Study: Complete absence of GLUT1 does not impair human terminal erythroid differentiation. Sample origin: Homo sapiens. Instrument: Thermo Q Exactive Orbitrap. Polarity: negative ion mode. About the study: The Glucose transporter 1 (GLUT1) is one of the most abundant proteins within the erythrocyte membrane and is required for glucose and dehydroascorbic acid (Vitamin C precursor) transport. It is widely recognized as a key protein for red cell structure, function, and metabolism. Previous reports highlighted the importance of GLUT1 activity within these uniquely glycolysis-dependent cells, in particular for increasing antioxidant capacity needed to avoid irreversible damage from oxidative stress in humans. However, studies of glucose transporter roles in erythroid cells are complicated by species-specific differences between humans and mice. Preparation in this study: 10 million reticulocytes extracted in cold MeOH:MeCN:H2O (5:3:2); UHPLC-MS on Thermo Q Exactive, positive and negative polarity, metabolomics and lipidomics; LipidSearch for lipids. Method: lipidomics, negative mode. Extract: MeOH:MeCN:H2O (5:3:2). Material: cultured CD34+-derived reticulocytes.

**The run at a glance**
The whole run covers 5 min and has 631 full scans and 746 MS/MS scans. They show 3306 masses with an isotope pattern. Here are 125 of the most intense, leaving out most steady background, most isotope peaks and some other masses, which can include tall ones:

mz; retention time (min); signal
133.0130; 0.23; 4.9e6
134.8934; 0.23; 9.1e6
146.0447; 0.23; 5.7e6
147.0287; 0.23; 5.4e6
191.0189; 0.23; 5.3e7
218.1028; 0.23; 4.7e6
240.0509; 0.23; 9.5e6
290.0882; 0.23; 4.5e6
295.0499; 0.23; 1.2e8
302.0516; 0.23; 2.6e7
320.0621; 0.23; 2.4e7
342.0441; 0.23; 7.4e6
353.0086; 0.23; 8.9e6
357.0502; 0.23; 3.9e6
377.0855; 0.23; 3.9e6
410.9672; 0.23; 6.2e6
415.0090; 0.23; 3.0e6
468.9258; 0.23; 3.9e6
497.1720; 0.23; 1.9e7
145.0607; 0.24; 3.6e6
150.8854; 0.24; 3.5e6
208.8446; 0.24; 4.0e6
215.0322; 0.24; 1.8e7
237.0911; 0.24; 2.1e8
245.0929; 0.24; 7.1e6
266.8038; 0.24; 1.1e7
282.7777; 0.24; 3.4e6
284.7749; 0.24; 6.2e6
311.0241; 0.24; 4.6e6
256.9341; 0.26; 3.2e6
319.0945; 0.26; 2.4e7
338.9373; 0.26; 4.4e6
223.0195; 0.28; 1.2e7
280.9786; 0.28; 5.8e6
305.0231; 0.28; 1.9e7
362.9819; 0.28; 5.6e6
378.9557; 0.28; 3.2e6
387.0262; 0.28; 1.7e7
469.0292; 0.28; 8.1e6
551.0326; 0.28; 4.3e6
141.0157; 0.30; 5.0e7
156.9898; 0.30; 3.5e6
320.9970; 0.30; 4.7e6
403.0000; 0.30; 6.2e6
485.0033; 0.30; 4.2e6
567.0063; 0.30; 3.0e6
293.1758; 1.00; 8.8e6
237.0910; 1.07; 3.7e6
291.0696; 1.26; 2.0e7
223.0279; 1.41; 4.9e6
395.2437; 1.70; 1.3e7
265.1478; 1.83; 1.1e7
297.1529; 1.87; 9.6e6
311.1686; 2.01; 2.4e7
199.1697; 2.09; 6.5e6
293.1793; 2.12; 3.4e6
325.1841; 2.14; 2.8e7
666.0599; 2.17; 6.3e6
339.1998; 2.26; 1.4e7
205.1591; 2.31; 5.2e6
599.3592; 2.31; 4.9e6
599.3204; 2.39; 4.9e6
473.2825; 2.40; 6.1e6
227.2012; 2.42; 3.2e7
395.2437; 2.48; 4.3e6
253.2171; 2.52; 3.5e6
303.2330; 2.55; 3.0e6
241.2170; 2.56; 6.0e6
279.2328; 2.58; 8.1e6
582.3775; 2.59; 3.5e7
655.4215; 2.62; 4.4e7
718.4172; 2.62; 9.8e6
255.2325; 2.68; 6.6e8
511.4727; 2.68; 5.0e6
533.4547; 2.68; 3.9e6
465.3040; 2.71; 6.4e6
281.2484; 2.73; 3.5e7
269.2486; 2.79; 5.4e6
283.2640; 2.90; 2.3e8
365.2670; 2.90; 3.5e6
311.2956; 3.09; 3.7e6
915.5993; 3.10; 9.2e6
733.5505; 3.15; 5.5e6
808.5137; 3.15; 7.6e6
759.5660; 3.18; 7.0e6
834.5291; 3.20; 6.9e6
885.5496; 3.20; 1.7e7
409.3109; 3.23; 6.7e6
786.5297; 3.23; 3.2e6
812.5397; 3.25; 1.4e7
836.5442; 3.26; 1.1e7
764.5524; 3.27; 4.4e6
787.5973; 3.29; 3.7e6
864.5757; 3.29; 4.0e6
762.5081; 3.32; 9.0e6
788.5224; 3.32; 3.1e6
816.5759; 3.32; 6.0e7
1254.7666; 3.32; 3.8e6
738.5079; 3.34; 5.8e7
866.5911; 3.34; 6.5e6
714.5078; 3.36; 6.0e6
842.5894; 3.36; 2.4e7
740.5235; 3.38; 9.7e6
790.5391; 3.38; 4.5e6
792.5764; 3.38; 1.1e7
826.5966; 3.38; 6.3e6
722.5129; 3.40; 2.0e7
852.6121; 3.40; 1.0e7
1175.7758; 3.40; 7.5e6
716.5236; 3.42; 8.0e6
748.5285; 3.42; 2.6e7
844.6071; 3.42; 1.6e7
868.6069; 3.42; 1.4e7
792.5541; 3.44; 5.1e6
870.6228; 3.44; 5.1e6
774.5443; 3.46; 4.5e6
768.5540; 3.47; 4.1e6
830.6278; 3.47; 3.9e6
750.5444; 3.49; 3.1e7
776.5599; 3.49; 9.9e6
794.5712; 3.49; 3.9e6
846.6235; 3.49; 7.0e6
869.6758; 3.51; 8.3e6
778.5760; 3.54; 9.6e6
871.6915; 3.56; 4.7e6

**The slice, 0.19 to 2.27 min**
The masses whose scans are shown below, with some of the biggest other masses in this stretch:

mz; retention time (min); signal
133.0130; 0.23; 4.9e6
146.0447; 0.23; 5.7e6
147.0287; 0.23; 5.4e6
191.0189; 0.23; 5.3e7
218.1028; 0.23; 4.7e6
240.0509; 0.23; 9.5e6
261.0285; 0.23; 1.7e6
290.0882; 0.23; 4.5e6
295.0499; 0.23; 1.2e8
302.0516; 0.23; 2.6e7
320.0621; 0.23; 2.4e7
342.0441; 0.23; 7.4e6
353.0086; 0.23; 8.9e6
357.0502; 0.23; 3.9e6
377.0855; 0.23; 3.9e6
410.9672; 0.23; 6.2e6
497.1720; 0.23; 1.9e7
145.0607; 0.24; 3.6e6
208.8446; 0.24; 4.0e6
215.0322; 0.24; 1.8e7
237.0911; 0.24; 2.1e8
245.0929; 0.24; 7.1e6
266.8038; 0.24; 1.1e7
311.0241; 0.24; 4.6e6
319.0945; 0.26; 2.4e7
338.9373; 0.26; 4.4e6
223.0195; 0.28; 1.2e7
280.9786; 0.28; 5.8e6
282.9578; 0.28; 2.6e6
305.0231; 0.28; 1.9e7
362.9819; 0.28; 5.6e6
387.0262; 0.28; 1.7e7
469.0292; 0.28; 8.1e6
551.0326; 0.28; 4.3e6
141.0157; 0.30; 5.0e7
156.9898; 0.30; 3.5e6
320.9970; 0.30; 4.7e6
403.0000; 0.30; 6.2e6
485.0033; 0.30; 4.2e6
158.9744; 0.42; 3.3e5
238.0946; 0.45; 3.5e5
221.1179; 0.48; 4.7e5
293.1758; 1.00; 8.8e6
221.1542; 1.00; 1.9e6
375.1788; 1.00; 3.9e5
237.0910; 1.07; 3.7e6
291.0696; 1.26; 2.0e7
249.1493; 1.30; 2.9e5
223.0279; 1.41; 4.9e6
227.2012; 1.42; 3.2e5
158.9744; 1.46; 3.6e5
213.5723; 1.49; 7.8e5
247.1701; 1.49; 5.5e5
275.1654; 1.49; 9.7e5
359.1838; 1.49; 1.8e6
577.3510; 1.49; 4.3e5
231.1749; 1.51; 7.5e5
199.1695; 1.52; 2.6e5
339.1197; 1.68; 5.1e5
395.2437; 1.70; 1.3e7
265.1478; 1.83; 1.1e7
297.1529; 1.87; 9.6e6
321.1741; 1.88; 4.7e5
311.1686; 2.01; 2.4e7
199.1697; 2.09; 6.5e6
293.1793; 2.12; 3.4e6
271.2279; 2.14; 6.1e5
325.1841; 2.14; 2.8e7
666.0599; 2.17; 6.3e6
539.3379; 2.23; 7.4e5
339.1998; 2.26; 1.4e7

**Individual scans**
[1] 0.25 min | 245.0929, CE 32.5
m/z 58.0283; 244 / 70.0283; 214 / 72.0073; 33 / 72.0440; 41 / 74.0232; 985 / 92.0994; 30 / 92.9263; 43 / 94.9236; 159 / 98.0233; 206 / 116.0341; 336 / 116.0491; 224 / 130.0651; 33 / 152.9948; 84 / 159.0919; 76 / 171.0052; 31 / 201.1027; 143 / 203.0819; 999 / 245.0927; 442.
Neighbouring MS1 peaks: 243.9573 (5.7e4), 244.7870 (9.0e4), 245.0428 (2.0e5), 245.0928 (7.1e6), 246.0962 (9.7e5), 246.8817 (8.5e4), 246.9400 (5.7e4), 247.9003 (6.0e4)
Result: Neutral losses: C2H2O (ketene) to 203.0819, CO2 (carbon dioxide) to 201.1027. Level 2: N-Acetyltryptophan | C13H14N2O3 | [M-H]- | CC(=O)NC(Cc1c[nH]c2ccccc12)C(=O)O. Compound class: Carboxylic acids and derivatives.

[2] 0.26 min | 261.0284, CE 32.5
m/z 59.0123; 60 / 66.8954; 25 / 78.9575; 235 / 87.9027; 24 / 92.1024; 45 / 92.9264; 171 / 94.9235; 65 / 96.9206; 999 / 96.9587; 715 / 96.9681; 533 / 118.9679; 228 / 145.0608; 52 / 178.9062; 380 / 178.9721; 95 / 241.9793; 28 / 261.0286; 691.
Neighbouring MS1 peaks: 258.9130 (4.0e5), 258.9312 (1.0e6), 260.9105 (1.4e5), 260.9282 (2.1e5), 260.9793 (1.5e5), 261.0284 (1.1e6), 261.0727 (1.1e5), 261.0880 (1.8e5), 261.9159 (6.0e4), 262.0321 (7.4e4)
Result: Reads as inorganic or metal-containing ion.

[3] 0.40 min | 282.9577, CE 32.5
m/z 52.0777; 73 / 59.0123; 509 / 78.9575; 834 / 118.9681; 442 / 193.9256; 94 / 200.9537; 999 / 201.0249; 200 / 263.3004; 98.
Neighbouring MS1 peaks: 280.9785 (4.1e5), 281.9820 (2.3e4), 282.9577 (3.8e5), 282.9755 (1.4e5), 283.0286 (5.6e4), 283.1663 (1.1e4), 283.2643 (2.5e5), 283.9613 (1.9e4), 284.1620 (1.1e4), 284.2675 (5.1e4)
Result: Reads as inorganic or metal-containing ion. The spectrum may be mixed.

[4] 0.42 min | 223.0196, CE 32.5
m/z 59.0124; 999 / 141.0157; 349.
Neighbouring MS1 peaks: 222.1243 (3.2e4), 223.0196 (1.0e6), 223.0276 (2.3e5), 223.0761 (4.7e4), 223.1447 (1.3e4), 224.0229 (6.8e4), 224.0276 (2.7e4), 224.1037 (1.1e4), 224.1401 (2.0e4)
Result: Likely salt cluster ion: C6H9O6Na2-.

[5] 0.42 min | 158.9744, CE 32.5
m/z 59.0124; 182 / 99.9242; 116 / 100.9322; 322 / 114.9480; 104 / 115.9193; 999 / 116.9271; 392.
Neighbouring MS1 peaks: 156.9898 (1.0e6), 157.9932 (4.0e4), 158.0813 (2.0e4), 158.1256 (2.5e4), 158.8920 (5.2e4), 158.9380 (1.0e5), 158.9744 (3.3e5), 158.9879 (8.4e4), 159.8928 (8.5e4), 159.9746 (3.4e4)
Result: Reads as inorganic or metal-containing ion.

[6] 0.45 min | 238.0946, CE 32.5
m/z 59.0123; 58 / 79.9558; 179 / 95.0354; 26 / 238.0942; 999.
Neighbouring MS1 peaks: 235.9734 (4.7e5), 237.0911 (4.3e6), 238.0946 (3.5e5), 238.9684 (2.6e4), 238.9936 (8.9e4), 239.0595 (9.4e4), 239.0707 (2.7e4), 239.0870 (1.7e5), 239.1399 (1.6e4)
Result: Best ion formula, uncertain: C8H17N2O4S-. The selected precursor is its M+1 isotope peak.

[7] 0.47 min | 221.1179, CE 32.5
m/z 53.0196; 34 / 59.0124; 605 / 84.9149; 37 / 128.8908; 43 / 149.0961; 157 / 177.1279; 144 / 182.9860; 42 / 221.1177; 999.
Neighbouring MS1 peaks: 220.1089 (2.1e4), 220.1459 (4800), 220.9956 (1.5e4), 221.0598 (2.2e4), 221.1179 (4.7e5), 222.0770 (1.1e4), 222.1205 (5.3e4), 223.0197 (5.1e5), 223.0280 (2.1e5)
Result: Fragments: 177.1279 C12H17O-, 149.0961 C10H13O-. C13H17O3-; most likely C13H18O3 as [M-H]-. No structure assigned.

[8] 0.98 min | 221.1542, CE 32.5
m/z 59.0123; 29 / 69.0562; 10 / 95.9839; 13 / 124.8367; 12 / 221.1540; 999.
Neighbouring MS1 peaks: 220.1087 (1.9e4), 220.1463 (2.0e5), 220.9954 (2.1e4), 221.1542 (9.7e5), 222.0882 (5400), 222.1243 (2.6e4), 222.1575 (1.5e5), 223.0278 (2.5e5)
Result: Ion formula C14H21O2-; adduct and structure open. Possibly formed in the source.

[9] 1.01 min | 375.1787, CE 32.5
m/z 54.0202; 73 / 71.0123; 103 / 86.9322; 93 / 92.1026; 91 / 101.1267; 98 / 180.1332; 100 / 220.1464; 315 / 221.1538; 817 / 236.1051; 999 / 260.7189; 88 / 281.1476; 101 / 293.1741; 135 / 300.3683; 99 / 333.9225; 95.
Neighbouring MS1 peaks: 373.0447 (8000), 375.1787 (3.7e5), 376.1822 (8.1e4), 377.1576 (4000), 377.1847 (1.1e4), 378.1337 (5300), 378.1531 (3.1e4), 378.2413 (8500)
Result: Unknown.

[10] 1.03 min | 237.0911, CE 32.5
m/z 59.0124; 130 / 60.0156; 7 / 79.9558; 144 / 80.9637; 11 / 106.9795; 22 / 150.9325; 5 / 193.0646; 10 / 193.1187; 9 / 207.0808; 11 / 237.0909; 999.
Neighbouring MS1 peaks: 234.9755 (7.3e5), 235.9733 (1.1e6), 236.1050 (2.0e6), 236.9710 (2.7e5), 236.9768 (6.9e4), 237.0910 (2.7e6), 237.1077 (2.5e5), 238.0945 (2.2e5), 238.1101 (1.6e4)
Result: Assigned ions: 207.0808 C7H15N2O3S-, 193.1187 C7H17N2O4-, 193.0646 C6H13N2O3S-. Likely 4-(2-Hydroxyethyl)-1-piperazineethanesulfonic acid, O=S(=O)(O)CCN1CCN(CCO)CC1 (C8H18N2O4S, [M-H]-).

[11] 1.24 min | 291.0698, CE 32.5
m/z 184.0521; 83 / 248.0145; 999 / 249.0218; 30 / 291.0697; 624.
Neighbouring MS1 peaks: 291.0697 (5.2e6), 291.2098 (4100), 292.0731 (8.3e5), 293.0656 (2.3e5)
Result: [M-H]- of C15H16O4S; a weak lead is 4-((4-Isopropoxyphenyl)sulfonyl)phenol, CC(C)Oc1ccc(S(=O)(=O)c2ccc(O)cc2)cc1 or something close to it. Class: Benzene and substituted derivatives.
Ranked candidates for C15H16O4S [M-H]-:
- 4-((4-Isopropoxyphenyl)sulfonyl)phenol, CC(C)Oc1ccc(S(=O)(=O)c2ccc(O)cc2)cc1, p=22%
- not listed, p=78%

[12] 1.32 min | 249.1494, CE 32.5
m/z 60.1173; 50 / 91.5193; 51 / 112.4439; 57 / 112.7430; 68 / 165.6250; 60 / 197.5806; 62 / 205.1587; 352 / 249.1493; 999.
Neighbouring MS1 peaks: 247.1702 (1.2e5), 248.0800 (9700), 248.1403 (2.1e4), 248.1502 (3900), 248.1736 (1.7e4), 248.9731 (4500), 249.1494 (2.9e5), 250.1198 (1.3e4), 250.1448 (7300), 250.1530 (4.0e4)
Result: Ion formula C15H21O3-; adduct and structure open. A better scan would help confirm this.

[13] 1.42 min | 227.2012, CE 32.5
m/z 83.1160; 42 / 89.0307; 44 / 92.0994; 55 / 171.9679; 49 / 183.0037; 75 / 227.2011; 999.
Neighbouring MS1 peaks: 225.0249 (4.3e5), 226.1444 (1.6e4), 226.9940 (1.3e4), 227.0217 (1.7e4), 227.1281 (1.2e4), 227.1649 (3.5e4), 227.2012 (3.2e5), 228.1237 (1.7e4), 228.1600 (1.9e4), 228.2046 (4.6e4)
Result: Best ion formula, uncertain: C14H27O2-.

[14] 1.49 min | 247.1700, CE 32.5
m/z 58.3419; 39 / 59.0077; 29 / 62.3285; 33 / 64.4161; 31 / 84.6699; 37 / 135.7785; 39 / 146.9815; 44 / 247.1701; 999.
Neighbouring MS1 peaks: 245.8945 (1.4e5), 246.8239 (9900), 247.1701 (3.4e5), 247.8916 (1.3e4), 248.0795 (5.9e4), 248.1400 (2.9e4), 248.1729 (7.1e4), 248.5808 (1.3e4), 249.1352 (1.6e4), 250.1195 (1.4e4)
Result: Ion formula C16H23O2-; adduct and structure open. This ion alone may not settle the call.

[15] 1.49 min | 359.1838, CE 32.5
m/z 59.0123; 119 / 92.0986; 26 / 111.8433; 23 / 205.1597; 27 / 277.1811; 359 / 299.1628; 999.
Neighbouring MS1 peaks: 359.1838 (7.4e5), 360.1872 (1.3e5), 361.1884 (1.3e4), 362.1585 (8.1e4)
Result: Best ion formula, uncertain: C19H28NaO5-. This ion alone may not settle the call.

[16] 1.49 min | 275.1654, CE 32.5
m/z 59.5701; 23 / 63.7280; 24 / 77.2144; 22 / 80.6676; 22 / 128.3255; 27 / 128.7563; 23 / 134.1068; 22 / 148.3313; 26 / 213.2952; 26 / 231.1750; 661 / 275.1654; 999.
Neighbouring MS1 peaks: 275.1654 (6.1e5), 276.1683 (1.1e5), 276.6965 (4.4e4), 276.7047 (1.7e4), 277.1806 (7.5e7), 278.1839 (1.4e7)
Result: C17H23O3-; most likely C17H24O3 as [M-H]-. No structure assigned. A better scan would help confirm this.
Ranked candidates for C17H24O3 [M-H]-:
- 3,5-Di-tert-butyl-4-hydroxycinnamic acid, (E)-, CC(C)(C)c1cc(C=CC(=O)O)cc(C(C)(C)C)c1O, p=30%
- not listed, p=70%

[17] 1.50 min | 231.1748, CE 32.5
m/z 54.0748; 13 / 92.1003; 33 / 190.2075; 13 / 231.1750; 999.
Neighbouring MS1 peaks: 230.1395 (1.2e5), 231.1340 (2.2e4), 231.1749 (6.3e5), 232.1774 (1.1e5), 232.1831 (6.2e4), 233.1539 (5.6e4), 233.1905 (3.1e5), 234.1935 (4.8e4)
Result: Comes out with scan 16, which has this ion among its fragments, so it may be a piece broken off in the ion source. From this scan alone: Ion formula C16H23O-; adduct and structure open. Possibly formed in the source.

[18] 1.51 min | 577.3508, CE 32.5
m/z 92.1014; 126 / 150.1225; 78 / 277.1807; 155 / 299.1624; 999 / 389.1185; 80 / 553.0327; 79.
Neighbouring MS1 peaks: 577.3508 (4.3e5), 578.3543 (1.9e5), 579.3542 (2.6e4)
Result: Unknown.

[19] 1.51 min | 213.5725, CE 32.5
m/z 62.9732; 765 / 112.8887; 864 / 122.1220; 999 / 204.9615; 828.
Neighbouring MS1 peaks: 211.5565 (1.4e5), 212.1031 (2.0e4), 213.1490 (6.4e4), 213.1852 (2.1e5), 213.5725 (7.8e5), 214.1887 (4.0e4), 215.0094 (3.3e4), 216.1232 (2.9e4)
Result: Reads as inorganic or metal-containing ion.

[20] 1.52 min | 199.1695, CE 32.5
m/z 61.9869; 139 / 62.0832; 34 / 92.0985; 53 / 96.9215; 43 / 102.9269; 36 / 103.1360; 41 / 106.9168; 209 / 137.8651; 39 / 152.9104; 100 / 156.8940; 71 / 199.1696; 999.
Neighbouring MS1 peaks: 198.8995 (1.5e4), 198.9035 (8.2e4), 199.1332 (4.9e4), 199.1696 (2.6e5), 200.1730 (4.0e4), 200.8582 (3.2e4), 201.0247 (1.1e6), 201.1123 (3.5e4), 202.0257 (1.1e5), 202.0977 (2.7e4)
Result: Best ion formula, uncertain: C12H23O2-.

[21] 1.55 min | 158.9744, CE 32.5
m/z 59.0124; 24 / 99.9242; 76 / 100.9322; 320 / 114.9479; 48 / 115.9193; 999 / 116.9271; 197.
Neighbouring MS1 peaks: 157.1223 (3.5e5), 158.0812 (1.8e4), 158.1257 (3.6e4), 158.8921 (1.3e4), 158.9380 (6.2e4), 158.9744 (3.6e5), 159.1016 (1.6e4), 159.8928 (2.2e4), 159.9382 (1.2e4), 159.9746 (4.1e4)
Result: Reads as inorganic or metal-containing ion.

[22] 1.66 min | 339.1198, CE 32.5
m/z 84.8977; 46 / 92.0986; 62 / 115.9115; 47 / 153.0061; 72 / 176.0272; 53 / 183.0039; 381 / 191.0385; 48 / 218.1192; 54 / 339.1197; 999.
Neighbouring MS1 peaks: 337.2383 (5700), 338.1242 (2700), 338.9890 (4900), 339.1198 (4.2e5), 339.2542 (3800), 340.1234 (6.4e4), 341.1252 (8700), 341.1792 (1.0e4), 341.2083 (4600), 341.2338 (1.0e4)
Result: Best ion formula, uncertain: C15H19N2O7-. A better scan would help confirm this.
Ranked candidates for C15H20N2O7 [M-H]-:
- (2,4-dinitrophenyl) octyl carbonate, CCCCCCCCOC(=O)Oc1ccc([N+](=O)[O-])cc1[N+](=O)[O-], p=16%
- octyl 4-hydroxy-3,5-dinitrobenzoate, CCCCCCCCOC(=O)c1cc([N+](=O)[O-])c(O)c([N+](=O)[O-])c1, p=3%
- not listed, p=81%

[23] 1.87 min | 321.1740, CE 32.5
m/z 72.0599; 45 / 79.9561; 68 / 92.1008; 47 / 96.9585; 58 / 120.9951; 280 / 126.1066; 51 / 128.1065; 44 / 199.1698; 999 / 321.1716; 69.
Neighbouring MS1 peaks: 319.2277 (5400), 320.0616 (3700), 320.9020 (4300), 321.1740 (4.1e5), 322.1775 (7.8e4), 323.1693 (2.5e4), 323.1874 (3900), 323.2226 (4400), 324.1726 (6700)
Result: Fragments: 199.1698 C12H23O2-, 120.9951 C3H5O3S-. Best ion formula, uncertain: C15H29O5S-.

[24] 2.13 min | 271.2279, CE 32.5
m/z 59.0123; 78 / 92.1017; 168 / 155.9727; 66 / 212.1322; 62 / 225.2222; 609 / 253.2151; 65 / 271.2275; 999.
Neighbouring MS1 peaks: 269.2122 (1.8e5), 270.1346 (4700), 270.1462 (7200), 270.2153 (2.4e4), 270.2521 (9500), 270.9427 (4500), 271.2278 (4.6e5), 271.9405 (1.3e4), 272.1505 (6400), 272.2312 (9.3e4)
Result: Ion formula C16H31O3-; adduct and structure open. Class: Fatty Acyls.

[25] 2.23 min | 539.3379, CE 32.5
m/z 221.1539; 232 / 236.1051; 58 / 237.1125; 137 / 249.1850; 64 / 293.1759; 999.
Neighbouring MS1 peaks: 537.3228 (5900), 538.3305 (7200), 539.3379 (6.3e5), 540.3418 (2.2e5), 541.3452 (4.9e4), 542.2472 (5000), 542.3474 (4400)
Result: Best ion formula, uncertain: C33H47O6-. This ion alone may not settle the call.

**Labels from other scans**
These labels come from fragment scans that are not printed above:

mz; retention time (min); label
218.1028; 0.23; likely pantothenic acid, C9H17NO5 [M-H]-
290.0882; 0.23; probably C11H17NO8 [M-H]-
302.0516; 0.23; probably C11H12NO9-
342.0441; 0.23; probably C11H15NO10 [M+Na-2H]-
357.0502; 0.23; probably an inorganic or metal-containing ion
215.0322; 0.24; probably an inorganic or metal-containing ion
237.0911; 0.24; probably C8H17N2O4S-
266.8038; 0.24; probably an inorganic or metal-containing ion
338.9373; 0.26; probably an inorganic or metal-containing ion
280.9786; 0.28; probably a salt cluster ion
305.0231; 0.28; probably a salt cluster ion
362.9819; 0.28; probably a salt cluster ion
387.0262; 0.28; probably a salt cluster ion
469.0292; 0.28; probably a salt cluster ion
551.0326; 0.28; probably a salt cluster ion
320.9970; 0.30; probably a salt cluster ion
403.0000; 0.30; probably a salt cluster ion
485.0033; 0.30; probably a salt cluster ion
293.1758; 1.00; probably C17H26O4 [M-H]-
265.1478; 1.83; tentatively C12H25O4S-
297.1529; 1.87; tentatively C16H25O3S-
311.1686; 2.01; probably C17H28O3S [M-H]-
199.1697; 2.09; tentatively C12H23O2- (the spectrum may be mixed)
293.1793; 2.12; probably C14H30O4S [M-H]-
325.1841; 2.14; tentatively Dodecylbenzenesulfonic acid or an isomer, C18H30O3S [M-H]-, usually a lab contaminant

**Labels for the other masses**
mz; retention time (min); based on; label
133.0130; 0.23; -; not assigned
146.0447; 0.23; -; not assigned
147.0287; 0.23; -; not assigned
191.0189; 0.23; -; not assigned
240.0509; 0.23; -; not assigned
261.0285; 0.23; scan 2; probably an inorganic or metal-containing ion
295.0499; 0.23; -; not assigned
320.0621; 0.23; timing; probably [M-H]- of the molecule that gives 342.0441 (C11H15NO10)
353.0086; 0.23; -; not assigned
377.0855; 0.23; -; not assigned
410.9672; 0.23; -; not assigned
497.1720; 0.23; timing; probably [2M+Na-2H]- of the molecule that gives 237.0911 (C8H18N2O4S)
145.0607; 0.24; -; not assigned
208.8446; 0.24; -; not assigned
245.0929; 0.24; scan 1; putatively N-Acetyltryptophan, C13H14N2O3 [M-H]-
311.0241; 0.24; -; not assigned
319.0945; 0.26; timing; probably [M-H+CH3COONa]- of the molecule that gives 237.0911 (C8H18N2O4S)
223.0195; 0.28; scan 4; probably a salt cluster ion
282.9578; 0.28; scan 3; probably an inorganic or metal-containing ion
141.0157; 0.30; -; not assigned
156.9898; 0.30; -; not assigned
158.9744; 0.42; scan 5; probably an inorganic or metal-containing ion
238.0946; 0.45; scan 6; perhaps an isotope peak of C8H17N2O4S-
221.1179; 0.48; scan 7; probably C13H18O3 [M-H]-
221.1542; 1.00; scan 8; probably C14H21O2-
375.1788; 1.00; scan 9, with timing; probably [M-H+CH3COONa]- of the molecule that gives 293.1758 (C17H26O4)
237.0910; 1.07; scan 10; likely 4-(2-Hydroxyethyl)-1-piperazineethanesulfonic acid, C8H18N2O4S [M-H]-, usually a lab contaminant
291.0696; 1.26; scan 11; tentatively 4-((4-Isopropoxyphenyl)sulfonyl)phenol or an isomer, C15H16O4S [M-H]-, usually a lab contaminant
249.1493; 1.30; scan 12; probably C15H21O3-
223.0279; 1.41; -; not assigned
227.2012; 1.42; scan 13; tentatively C14H27O2-
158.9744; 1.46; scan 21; probably an inorganic or metal-containing ion
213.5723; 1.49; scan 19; probably an inorganic or metal-containing ion
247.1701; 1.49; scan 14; probably C16H23O2-
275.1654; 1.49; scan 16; probably C17H24O3 [M-H]-
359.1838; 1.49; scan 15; tentatively C19H28NaO5-
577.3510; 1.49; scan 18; not assigned
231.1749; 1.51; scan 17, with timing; C16H23O-, probably an in-source fragment of the molecule that gives 275.1654 (C17H24O3)
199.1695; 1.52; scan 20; tentatively C12H23O2-
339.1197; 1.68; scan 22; tentatively C15H19N2O7-
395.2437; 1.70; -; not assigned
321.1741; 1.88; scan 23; tentatively C15H29O5S-
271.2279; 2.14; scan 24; C16H31O3-
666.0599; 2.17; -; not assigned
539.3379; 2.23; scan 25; tentatively C33H47O6-
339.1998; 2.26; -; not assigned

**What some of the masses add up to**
- At 0.23 min, 2 masses probably come from one molecule, C11H15NO10: 342.0441 [M+Na-2H]- and 320.0621 [M-H]-.
- At 0.24 min, 3 masses probably come from one molecule, C8H18N2O4S: 237.0911 [M-H]-, 319.0945 [M-H+CH3COONa]- and 497.1720 [2M+Na-2H]-.
- At 1.00 min, 2 masses probably come from one molecule, C17H26O4: 293.1758 [M-H]- and 375.1788 [M-H+CH3COONa]-.
- At 1.49 min, 2 masses probably come from one molecule, C17H24O3: 275.1654 [M-H]- and 231.1749 fragment.